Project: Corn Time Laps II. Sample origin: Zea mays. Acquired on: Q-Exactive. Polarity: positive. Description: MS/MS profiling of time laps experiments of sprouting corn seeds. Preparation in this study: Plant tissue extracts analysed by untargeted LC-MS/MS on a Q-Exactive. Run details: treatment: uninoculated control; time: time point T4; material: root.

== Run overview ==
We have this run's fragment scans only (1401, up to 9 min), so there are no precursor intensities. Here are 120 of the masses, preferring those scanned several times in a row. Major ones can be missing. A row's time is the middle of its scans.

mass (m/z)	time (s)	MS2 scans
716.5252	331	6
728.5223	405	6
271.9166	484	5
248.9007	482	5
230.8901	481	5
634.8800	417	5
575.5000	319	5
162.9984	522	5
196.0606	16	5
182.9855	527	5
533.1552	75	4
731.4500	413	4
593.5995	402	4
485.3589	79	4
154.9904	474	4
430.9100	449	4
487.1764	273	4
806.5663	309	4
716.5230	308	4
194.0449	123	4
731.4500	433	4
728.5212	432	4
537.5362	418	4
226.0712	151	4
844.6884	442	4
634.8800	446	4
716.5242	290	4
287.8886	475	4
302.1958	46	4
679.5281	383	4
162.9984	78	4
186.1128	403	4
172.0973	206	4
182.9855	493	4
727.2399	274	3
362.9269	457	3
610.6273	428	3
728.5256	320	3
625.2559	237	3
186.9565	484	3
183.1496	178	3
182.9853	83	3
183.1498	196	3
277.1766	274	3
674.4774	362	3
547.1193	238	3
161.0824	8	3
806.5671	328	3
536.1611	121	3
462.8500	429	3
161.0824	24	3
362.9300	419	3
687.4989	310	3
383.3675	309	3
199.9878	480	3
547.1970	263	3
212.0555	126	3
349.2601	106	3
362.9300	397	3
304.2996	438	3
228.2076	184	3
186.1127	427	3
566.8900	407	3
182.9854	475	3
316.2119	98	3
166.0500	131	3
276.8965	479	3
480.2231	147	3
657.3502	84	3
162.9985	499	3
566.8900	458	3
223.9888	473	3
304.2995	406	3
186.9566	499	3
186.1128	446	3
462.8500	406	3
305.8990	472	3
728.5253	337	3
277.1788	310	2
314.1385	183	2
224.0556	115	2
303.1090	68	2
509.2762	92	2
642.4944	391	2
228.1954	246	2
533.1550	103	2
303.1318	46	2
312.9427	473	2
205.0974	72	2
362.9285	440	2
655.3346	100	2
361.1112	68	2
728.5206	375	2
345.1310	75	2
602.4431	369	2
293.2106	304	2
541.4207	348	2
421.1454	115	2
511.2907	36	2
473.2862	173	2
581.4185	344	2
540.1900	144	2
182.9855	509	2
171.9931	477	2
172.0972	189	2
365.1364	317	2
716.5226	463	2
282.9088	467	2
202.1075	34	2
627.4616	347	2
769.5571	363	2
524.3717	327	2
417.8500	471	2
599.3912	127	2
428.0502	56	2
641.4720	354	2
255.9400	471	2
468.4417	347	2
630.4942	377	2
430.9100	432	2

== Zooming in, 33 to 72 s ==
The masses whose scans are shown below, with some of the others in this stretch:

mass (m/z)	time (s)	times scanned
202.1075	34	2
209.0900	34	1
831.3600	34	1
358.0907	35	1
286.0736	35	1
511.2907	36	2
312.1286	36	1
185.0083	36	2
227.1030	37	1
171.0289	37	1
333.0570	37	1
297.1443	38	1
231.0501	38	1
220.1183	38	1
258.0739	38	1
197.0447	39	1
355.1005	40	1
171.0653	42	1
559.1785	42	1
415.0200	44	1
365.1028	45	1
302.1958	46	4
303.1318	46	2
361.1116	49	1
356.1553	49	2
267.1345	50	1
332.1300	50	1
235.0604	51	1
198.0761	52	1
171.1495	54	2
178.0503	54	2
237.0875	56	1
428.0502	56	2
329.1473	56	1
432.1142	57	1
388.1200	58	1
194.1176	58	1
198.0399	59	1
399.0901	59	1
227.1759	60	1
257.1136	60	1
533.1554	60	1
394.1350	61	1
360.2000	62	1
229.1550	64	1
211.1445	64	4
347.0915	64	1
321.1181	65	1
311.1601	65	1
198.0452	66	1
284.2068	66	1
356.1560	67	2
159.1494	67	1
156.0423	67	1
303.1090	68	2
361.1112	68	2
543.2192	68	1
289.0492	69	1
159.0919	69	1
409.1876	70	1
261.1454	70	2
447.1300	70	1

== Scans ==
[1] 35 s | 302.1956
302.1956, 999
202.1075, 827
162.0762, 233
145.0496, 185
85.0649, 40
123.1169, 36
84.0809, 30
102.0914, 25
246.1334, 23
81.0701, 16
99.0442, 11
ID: [M+H]+ of C15H27NO5, probably CC1(C)CC(O)CC(C)(C)N1CCOC(=O)CCC(=O)O.
Ranked candidates for C15H27NO5 [M+H]+: 73% CC1(C)CC(O)CC(C)(C)N1CCOC(=O)CCC(=O)O; 27% other
Peaks: 85.0649: C5H9O+; 123.1169: C9H15+ (loss of C6H13NO5); 145.0496: C6H9O4+ (loss of C9H19NO); 162.0762: C6H12NO4+ (loss of C9H16O); 202.1075: C9H16NO4+ (loss of C6H12O); 302.1956: C15H28NO5+ (precursor)

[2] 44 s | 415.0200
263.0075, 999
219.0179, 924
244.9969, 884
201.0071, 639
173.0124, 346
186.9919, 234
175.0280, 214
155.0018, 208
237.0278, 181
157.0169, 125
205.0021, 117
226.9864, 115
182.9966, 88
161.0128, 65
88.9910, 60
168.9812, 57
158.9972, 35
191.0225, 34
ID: Likely metal adduct ion.

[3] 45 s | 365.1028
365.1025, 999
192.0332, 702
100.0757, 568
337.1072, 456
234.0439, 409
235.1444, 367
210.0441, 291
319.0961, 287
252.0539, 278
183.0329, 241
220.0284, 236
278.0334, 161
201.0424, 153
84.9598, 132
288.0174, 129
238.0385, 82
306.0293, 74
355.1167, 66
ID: Neutral losses: CO to 337.1072, CH2O2 to 319.0961, C3H9N to 306.0293. Candidate ion formulas, none certain: C13H21N2O8S+ 0.14.

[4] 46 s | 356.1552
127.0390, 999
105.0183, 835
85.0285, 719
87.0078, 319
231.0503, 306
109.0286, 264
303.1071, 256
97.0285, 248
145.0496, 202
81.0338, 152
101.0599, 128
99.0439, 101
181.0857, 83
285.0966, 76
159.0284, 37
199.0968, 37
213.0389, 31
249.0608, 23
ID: Ion C13H26NO10+, likely [M+NH4]+ of C13H22O10; structure open.
Peaks: 81.0338: C5H5O+; 85.0285: C4H5O2+; 87.0078: C3H3O3+; 97.0285: C5H5O2+; 99.0439: C5H7O2+; 101.0599: C5H9O2+; 105.0183: C3H5O4+; 109.0286: C6H5O2+; 127.0390: C6H7O3+; 145.0496: C6H9O4+; 181.0857: C10H13O3+; 285.0966: C13H17O7+; 303.1071: C13H19O8+ (loss of 2 H2O + NH3)

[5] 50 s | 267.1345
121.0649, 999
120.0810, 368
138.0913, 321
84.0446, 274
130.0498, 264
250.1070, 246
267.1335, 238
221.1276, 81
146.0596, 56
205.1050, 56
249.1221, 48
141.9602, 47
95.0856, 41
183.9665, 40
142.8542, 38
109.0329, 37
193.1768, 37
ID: [M+H]+ of C13H18N2O4; best candidate, uncertain: gamma-glutamyltyramine, NC(CCC(=O)NCCc1ccc(O)cc1)C(=O)O. Likely class: Carboxylic acids and derivatives.
Ranked candidates for C13H18N2O4 [M+H]+: 70% gamma-glutamyltyramine, NC(CCC(=O)NCCc1ccc(O)cc1)C(=O)O; 3% NC(=O)CCC(NCCc1ccc(O)cc1)C(=O)O; 27% other
Peaks: 84.0446: C4H6NO+ (loss of C9H13NO3); 95.0856: C7H11+ (loss of C6H8N2O4); 120.0810: C8H10N+ (loss of C5H9NO4); 121.0649: C8H9O+ (loss of C5H10N2O3); 130.0498: C5H8NO3+ (loss of C8H11NO); 138.0913: C8H12NO+ (loss of C5H7NO3); 146.0596: C9H8NO+ (loss of C4H11NO3); 221.1276: C12H17N2O2+ (loss of CH2O2); 249.1221: C13H17N2O3+ (loss of H2O); 250.1070: C13H16NO4+ (loss of NH3); 267.1335: C13H19N2O4+ (precursor)

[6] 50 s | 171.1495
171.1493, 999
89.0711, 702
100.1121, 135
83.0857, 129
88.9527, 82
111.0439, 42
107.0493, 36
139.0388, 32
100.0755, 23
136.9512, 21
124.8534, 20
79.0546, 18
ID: Ion C9H19N2O+, likely [M+H]+ of C9H18N2O; structure open.
Ranked candidates for C9H18N2O [M+H]+: 4% 2-amino-N-cyclohexylpropanamide, CC(N)C(=O)NC1CCCCC1; 4% 2-(methylamino)-N-(1-methylcyclopentyl)acetamide, CNCC(=O)NC1(C)CCCC1; 4% 1-Cyclohexyl-3-ethylurea, CCNC(=O)NC1CCCCC1; 88% other
Peaks: 83.0857: C6H11+ (loss of C3H8N2O); 89.0711: C3H9N2O+ (loss of C6H10); 100.1121: C6H14N+ (loss of C3H5NO); 171.1493: C9H19N2O+ (precursor)

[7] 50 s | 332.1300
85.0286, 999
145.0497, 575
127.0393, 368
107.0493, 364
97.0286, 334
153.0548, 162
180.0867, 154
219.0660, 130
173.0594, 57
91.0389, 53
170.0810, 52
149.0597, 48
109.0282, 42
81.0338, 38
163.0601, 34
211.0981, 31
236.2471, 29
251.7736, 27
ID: By mass alone: 127.0393 C6H7O3+, 91.0389 C3H7O3+, 85.0286 C4H5O2+.

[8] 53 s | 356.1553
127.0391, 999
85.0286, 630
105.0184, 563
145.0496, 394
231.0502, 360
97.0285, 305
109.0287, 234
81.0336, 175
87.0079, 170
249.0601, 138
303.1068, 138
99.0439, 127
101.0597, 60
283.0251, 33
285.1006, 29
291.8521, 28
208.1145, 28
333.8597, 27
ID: Ion C13H26NO10+, likely [M+NH4]+ of C13H22O10; structure open.
Peaks: 81.0336: C5H5O+; 85.0286: C4H5O2+; 87.0079: C3H3O3+; 97.0285: C5H5O2+; 99.0439: C5H7O2+; 101.0597: C5H9O2+; 105.0184: C3H5O4+; 109.0287: C6H5O2+; 127.0391: C6H7O3+; 145.0496: C6H9O4+; 303.1068: C13H19O8+ (loss of 2 H2O + NH3)

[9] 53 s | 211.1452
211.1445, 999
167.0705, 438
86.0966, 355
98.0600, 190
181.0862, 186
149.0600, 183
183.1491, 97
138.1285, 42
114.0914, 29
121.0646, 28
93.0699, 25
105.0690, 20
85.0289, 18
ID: The ion is C11H19N2O2+.

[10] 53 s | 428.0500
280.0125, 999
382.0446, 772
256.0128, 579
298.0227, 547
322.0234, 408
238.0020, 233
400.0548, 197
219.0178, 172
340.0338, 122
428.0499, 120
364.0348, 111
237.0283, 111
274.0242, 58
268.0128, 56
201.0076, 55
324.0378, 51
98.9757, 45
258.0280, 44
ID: Likely metal adduct ion.

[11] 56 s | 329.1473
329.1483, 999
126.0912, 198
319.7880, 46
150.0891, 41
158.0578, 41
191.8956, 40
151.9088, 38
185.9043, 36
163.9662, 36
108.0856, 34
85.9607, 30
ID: Ion formula probably C16H22N2NaO4+.
Ranked candidates for C16H22N2O4 [M+Na]+: 11% O=C(O)C1C2C=CC(C2)C1C(=O)NCCCN1CCCC1=O; 89% other
Peaks: 126.0912: C7H12NO+; 150.0891: C7H13NNaO+ (loss of C9H9NO3); 158.0578: C8H9NNaO+ (loss of C8H13NO3); 329.1483: C16H22N2NaO4+ (precursor)

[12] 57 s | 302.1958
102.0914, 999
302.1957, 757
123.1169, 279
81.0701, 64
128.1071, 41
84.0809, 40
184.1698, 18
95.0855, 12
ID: [M+H]+ of C15H27NO5; best candidate, uncertain: CC1(C)CC(OC(=O)CCC(=O)O)CC(C)(C)N1CCO.
Ranked candidates for C15H27NO5 [M+H]+: 66% CC1(C)CC(OC(=O)CCC(=O)O)CC(C)(C)N1CCO; 5% CC1(C)CC(O)CC(C)(C)N1CCOC(=O)CCC(=O)O; 4% CCON1C(C)(C)CC(OC(=O)CCC(=O)O)CC1(C)C; 3% CC(O)N1C(C)(C)CC(OC(=O)CCC(=O)O)CC1(C)C; 22% other
Peaks: 81.0701: C6H9+; 84.0809: C5H10N+; 102.0914: C5H12NO+; 123.1169: C9H15+ (loss of C6H13NO5); 128.1071: C7H14NO+ (loss of C8H14O4); 302.1957: C15H28NO5+ (precursor)

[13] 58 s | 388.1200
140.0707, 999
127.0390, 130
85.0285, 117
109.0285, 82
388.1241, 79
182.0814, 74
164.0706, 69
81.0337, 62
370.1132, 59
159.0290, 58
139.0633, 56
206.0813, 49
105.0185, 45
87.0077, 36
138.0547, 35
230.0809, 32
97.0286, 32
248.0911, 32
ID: By mass alone: 85.0285 C4H5O2+, 81.0337 C5H5O+. Candidate ion formulas, none certain: C23H18NO5+ 0.42; C14H23NNaO10+ 0.18; C20H22NO5S+ 0.15.

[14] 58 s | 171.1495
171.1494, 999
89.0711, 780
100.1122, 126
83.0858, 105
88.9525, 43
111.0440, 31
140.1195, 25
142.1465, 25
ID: Ion C9H19N2O+, likely [M+H]+ of C9H18N2O; structure open.
Ranked candidates for C9H18N2O [M+H]+: 4% 2-amino-N-cyclohexylpropanamide, CC(N)C(=O)NC1CCCCC1; 4% 2-(methylamino)-N-(1-methylcyclopentyl)acetamide, CNCC(=O)NC1(C)CCCC1; 4% 1-Cyclohexyl-3-ethylurea, CCNC(=O)NC1CCCCC1; 88% other
Peaks: 83.0858: C6H11+ (loss of C3H8N2O); 89.0711: C3H9N2O+ (loss of C6H10); 100.1122: C6H14N+ (loss of C3H5NO); 171.1494: C9H19N2O+ (precursor)

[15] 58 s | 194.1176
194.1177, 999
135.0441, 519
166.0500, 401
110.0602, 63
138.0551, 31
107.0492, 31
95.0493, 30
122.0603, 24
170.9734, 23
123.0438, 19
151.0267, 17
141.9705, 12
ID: [M+H]+ of C11H15NO2, probably 2-phenyl-2-(propylamino)acetic acid, CCCNC(C(=O)O)c1ccccc1.
Ranked candidates for C11H15NO2 [M+H]+: 82% 2-phenyl-2-(propylamino)acetic acid, CCCNC(C(=O)O)c1ccccc1; 18% other
Peaks: 95.0493: C6H7O+ (loss of C5H9NO); 107.0492: C7H7O+ (loss of C4H9NO); 110.0602: C6H8NO+ (loss of C5H8O); 122.0603: C7H8NO+ (loss of C4H8O); 135.0441: C8H7O2+ (loss of C3H9N); 138.0551: C7H8NO2+ (loss of C4H8); 194.1177: C11H16NO2+ (precursor)

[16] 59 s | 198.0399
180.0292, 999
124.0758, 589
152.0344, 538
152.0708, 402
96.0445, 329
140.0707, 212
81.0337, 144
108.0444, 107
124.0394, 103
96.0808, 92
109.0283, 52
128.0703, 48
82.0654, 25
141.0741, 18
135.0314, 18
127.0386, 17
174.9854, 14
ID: Ion C8H8NO5+, likely [M+H]+ of C8H7NO5; structure open.
Ranked candidates for C8H7NO5 [M+H]+: 19% TRIBOA, O=C1C(O)Oc2cc(O)ccc2N1O; 81% other
Peaks: 81.0337: C5H5O+ (loss of C3H3NO4); 96.0445: C5H6NO+ (loss of C3H2O4); 108.0444: C6H6NO+ (loss of C2H2O4); 109.0283: C6H5O2+ (loss of C2H3NO3); 124.0394: C6H6NO2+ (loss of C2H2O3); 152.0344: C7H6NO3+ (loss of CH2O2); 180.0292: C8H6NO4+ (loss of H2O)

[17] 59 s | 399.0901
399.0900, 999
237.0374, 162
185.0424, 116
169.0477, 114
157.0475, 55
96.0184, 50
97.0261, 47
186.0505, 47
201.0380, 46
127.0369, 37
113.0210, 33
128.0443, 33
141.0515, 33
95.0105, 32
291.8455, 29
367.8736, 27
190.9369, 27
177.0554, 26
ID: Ion C15H20NaO11+, likely [M+Na]+ of C15H20O11; structure open.
Peaks: 95.0105: C3H4NaO2+; 97.0261: C3H6NaO2+; 113.0210: C3H6NaO3+; 127.0369: C4H8NaO3+; 141.0515: C5H10NaO3+; 157.0475: C5H10NaO4+; 169.0477: C6H10NaO4+; 177.0554: C10H9O3+; 185.0424: C6H10NaO5+; 201.0380: C6H10NaO6+ (loss of C9H10O5); 237.0374: C9H10NaO6+ (loss of C6H10O5); 399.0900: C15H20NaO11+ (precursor)

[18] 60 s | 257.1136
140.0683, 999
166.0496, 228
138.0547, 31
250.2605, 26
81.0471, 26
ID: Ion formula probably C11H17N2O5+. Much of the strong signal is not assigned to this ion.

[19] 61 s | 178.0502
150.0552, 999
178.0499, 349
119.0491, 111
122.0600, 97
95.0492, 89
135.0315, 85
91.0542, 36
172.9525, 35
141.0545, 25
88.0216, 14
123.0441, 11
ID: The ion is C9H8NO3+.
Peaks: 95.0492: C6H7O+ (loss of C3HNO2); 119.0491: C8H7O+ (loss of CHNO2); 122.0600: C7H8NO+ (loss of C2O2); 150.0552: C8H8NO2+ (loss of CO); 178.0499: C9H8NO3+ (precursor)

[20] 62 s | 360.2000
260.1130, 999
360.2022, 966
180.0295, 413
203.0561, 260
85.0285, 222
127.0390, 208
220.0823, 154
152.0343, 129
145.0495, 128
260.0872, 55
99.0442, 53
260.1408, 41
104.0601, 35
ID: Ion formula probably C17H30NO7+.
Peaks: 85.0285: C4H5O2+; 99.0442: C5H7O2+; 127.0390: C6H7O3+; 145.0495: C6H9O4+; 152.0343: C7H6NO3+; 180.0295: C8H6NO4+; 203.0561: C8H11O6+ (loss of C9H19NO); 220.0823: C8H14NO6+ (loss of C9H16O); 260.1130: C11H18NO6+ (loss of C6H12O); 360.2022: C17H30NO7+ (precursor)

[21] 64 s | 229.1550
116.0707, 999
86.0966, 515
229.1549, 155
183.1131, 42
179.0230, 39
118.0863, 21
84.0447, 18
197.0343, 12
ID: Tentatively H-Ile-Pro-OH, CCC(C)C(N)C(=O)N1CCCC1C(=O)O or a related isomer (C11H20N2O3, [M+H]+). Likely class: Carboxylic acids and derivatives.
Ranked candidates for C11H20N2O3 [M+H]+: 18% H-Ile-Pro-OH, CCC(C)C(N)C(=O)N1CCCC1C(=O)O; 14% Leucylproline, CC(C)CC(N)C(=O)N1CCCC1C(=O)O; 68% other
Peaks: 86.0966: C5H12N+ (loss of C6H9NO3); 116.0707: C5H10NO2+ (loss of C6H11NO); 183.1131: C9H15N2O2+ (loss of C2H6O); 229.1549: C11H21N2O3+ (precursor)

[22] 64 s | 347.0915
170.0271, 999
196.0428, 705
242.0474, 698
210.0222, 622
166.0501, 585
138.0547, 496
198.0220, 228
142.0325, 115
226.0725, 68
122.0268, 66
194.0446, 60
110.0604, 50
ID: Ion C13H19N2O7S+, likely [M+H]+ of C13H18N2O7S; structure open.
Peaks: 110.0604: C6H8NO+; 122.0268: C3H8NO2S+; 138.0547: C7H8NO2+; 142.0325: C6H8NOS+; 166.0501: C8H8NO3+ (loss of C5H11NO4S); 170.0271: C7H8NO2S+ (loss of C6H11NO5); 194.0446: C9H8NO4+ (loss of C4H11NO3S); 196.0428: C9H10NO2S+ (loss of C4H9NO5); 198.0220: C8H8NO3S+ (loss of C5H11NO4); 210.0222: C9H8NO3S+ (loss of C4H11NO4); 242.0474: C10H12NO4S+ (loss of C3H7NO3)

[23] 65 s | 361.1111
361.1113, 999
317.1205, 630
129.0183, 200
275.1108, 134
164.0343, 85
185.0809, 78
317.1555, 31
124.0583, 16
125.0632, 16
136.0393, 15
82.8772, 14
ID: Ion C13H22NaO10+, likely [M+Na]+ of C13H22O10; structure open. This scan alone may not settle the call.
Peaks: 129.0183: C5H5O4+; 185.0809: C9H13O4+ (loss of C4H9NaO6); 275.1108: C10H20NaO7+ (loss of C3H2O3); 317.1205: C12H22NaO8+ (loss of CO2); 361.1113: C13H22NaO10+ (precursor)

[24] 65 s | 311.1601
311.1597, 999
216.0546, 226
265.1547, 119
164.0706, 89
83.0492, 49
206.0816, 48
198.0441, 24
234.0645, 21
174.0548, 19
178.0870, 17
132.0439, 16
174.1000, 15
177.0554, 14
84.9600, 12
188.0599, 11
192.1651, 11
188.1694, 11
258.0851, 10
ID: Ion formula probably C15H23N2O5+.
Peaks: 83.0492: C5H7O+; 132.0439: C8H6NO+ (loss of C7H17NO4); 164.0706: C9H10NO2+ (loss of C6H13NO3); 177.0554: C10H9O3+ (loss of C5H14N2O2); 178.0870: C10H12NO2+ (loss of C5H11NO3); 206.0816: C11H12NO3+ (loss of C4H11NO2); 265.1547: C14H21N2O3+ (loss of CH2O2); 311.1597: C15H23N2O5+ (precursor)

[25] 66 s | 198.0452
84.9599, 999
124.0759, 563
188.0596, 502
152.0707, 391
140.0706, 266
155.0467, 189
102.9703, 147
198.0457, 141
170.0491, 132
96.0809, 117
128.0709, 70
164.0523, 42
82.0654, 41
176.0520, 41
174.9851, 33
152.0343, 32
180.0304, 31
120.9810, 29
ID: Unknown.

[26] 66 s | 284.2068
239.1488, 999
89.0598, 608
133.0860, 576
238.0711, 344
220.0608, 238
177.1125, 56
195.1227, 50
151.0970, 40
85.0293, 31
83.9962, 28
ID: [M+NH4]+ of C12H26O6; best candidate, uncertain: 3,6,9,12,15-Pentaoxaheptadecan-1-ol, CCOCCOCCOCCOCCOCCO. Likely class: Organooxygen compounds.
Ranked candidates for C12H26O6 [M+NH4]+: 52% 3,6,9,12,15-Pentaoxaheptadecan-1-ol, CCOCCOCCOCCOCCOCCO; 48% other
Peaks: 89.0598: C4H9O2+; 133.0860: C6H13O3+; 151.0970: C6H15O4+ (loss of C6H15NO2); 195.1227: C8H19O5+ (loss of C4H11NO); 239.1488: C10H23O6+ (loss of C2H7N)

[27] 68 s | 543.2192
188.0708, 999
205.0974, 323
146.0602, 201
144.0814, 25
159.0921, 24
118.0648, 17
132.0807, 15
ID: Candidate ion formulas, none certain: C24H35N2O12+ 0.32.

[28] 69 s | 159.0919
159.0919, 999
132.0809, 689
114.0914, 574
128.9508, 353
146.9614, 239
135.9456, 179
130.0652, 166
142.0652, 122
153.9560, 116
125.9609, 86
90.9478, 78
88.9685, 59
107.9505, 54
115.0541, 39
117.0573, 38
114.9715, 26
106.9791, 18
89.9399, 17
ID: The ion is C10H11N2+.

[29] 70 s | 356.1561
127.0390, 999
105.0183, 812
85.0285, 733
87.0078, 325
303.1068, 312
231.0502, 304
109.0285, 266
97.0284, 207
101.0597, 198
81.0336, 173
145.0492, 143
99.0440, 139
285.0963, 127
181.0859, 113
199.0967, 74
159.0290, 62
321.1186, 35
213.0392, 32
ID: Appears at about the same time as scan 23, and together they fit one molecule, C13H22O10, as [M+Na]+ there and [M+NH4]+ here. So this ion is probably C13H26NO10+.
Peaks: 81.0336: C5H5O+; 85.0285: C4H5O2+; 87.0078: C3H3O3+; 97.0284: C5H5O2+; 99.0440: C5H7O2+; 101.0597: C5H9O2+; 105.0183: C3H5O4+; 109.0285: C6H5O2+; 127.0390: C6H7O3+; 145.0492: C6H9O4+; 159.0290: C6H7O5+; 181.0859: C10H13O3+; 199.0967: C10H15O4+; 285.0963: C13H17O7+; 303.1068: C13H19O8+ (loss of 2 H2O + NH3)

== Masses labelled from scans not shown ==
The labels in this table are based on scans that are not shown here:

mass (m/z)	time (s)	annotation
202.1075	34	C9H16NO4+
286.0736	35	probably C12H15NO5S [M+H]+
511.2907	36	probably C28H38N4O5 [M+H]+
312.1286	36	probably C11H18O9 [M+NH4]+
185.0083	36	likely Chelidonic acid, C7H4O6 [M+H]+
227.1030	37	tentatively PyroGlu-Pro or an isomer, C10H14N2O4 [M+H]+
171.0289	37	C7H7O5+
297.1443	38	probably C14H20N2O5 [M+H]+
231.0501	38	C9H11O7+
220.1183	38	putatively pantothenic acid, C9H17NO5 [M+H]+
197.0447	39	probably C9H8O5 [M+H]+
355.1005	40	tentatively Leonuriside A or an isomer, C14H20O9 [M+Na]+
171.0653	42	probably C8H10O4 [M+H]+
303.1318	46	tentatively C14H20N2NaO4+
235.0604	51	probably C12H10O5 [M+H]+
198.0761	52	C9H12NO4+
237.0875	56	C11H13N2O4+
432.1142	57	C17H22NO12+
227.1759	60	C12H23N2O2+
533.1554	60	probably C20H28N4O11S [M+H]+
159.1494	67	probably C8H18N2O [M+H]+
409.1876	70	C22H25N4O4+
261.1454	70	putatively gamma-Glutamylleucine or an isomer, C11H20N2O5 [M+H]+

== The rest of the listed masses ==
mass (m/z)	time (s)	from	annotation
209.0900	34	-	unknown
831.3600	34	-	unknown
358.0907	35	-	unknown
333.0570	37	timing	probably [M+K]+ of the molecule that gives 312.1286 (C11H18O9)
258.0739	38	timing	probably [M+K]+ of the molecule that gives 220.1183 (putatively pantothenic acid)
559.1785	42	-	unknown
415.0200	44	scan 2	probably a metal adduct ion
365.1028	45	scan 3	unknown
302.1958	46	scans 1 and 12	likely CC1(C)CC(O)CC(C)(C)N1CCOC(=O)CCC(=O)O, C15H27NO5 [M+H]+, usually a lab contaminant
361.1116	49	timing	probably [M+Na]+ of the molecule that gives 356.1553 (C13H22O10)
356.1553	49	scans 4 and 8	probably C13H22O10 [M+NH4]+
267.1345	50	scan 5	tentatively gamma-glutamyltyramine, C13H18N2O4 [M+H]+
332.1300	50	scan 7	unknown
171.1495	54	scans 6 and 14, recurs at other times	probably C9H18N2O [M+H]+ (perhaps background, or a peak's tail)
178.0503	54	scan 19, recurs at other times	C9H8NO3+ (perhaps background, or a peak's tail)
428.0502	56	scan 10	probably a metal adduct ion
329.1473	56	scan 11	tentatively C16H22N2NaO4+
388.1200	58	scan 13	unknown
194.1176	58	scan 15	likely 2-phenyl-2-(propylamino)acetic acid, C11H15NO2 [M+H]+
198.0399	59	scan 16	probably C8H7NO5 [M+H]+
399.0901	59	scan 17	probably C15H20O11 [M+Na]+
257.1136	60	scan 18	tentatively C11H17N2O5+ (the spectrum may be mixed)
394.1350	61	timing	probably [M+NH4]+ of the molecule that gives 399.0901 (C15H20O11)
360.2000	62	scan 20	tentatively C17H30NO7+
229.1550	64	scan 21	tentatively H-Ile-Pro-OH or an isomer, C11H20N2O3 [M+H]+
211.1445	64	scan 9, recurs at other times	probably C11H19N2O2+ (perhaps background, or a peak's tail)
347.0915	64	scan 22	probably C13H18N2O7S [M+H]+
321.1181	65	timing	probably [M+H-H2O]+ of the molecule that gives 356.1560 (C13H22O10)
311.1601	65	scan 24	tentatively C15H23N2O5+
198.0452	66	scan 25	unknown
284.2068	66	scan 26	tentatively 3,6,9,12,15-Pentaoxaheptadecan-1-ol, C12H26O6 [M+NH4]+, usually a lab contaminant
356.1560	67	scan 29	probably C13H22O10 [M+NH4]+
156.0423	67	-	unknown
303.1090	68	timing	probably [M+H-2H2O]+ of the molecule that gives 356.1560 (C13H22O10)
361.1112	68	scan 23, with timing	probably [M+Na]+ of the molecule that gives 356.1560 (C13H22O10)
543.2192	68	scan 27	unknown
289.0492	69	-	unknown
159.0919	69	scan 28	probably C10H11N2+
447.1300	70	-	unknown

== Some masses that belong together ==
- At 36 s, 2 masses probably come from one molecule, C11H18O9: 312.1286 [M+NH4]+ and 333.0570 [M+K]+.
- At 38 s, 2 masses probably come from one molecule, putatively pantothenic acid (C9H17NO5): 220.1183 [M+H]+ and 258.0739 [M+K]+.
- At 49 s, 2 masses probably come from one molecule, C13H22O10: 356.1553 [M+NH4]+ and 361.1116 [M+Na]+.
- At 59 s, 2 masses probably come from one molecule, C15H20O11: 399.0901 [M+Na]+ and 394.1350 [M+NH4]+.
- At 67 s, 4 masses probably come from one molecule, C13H22O10: 356.1560 [M+NH4]+, 361.1112 [M+Na]+, 321.1181 [M+H-H2O]+ and 303.1090 [M+H-2H2O]+.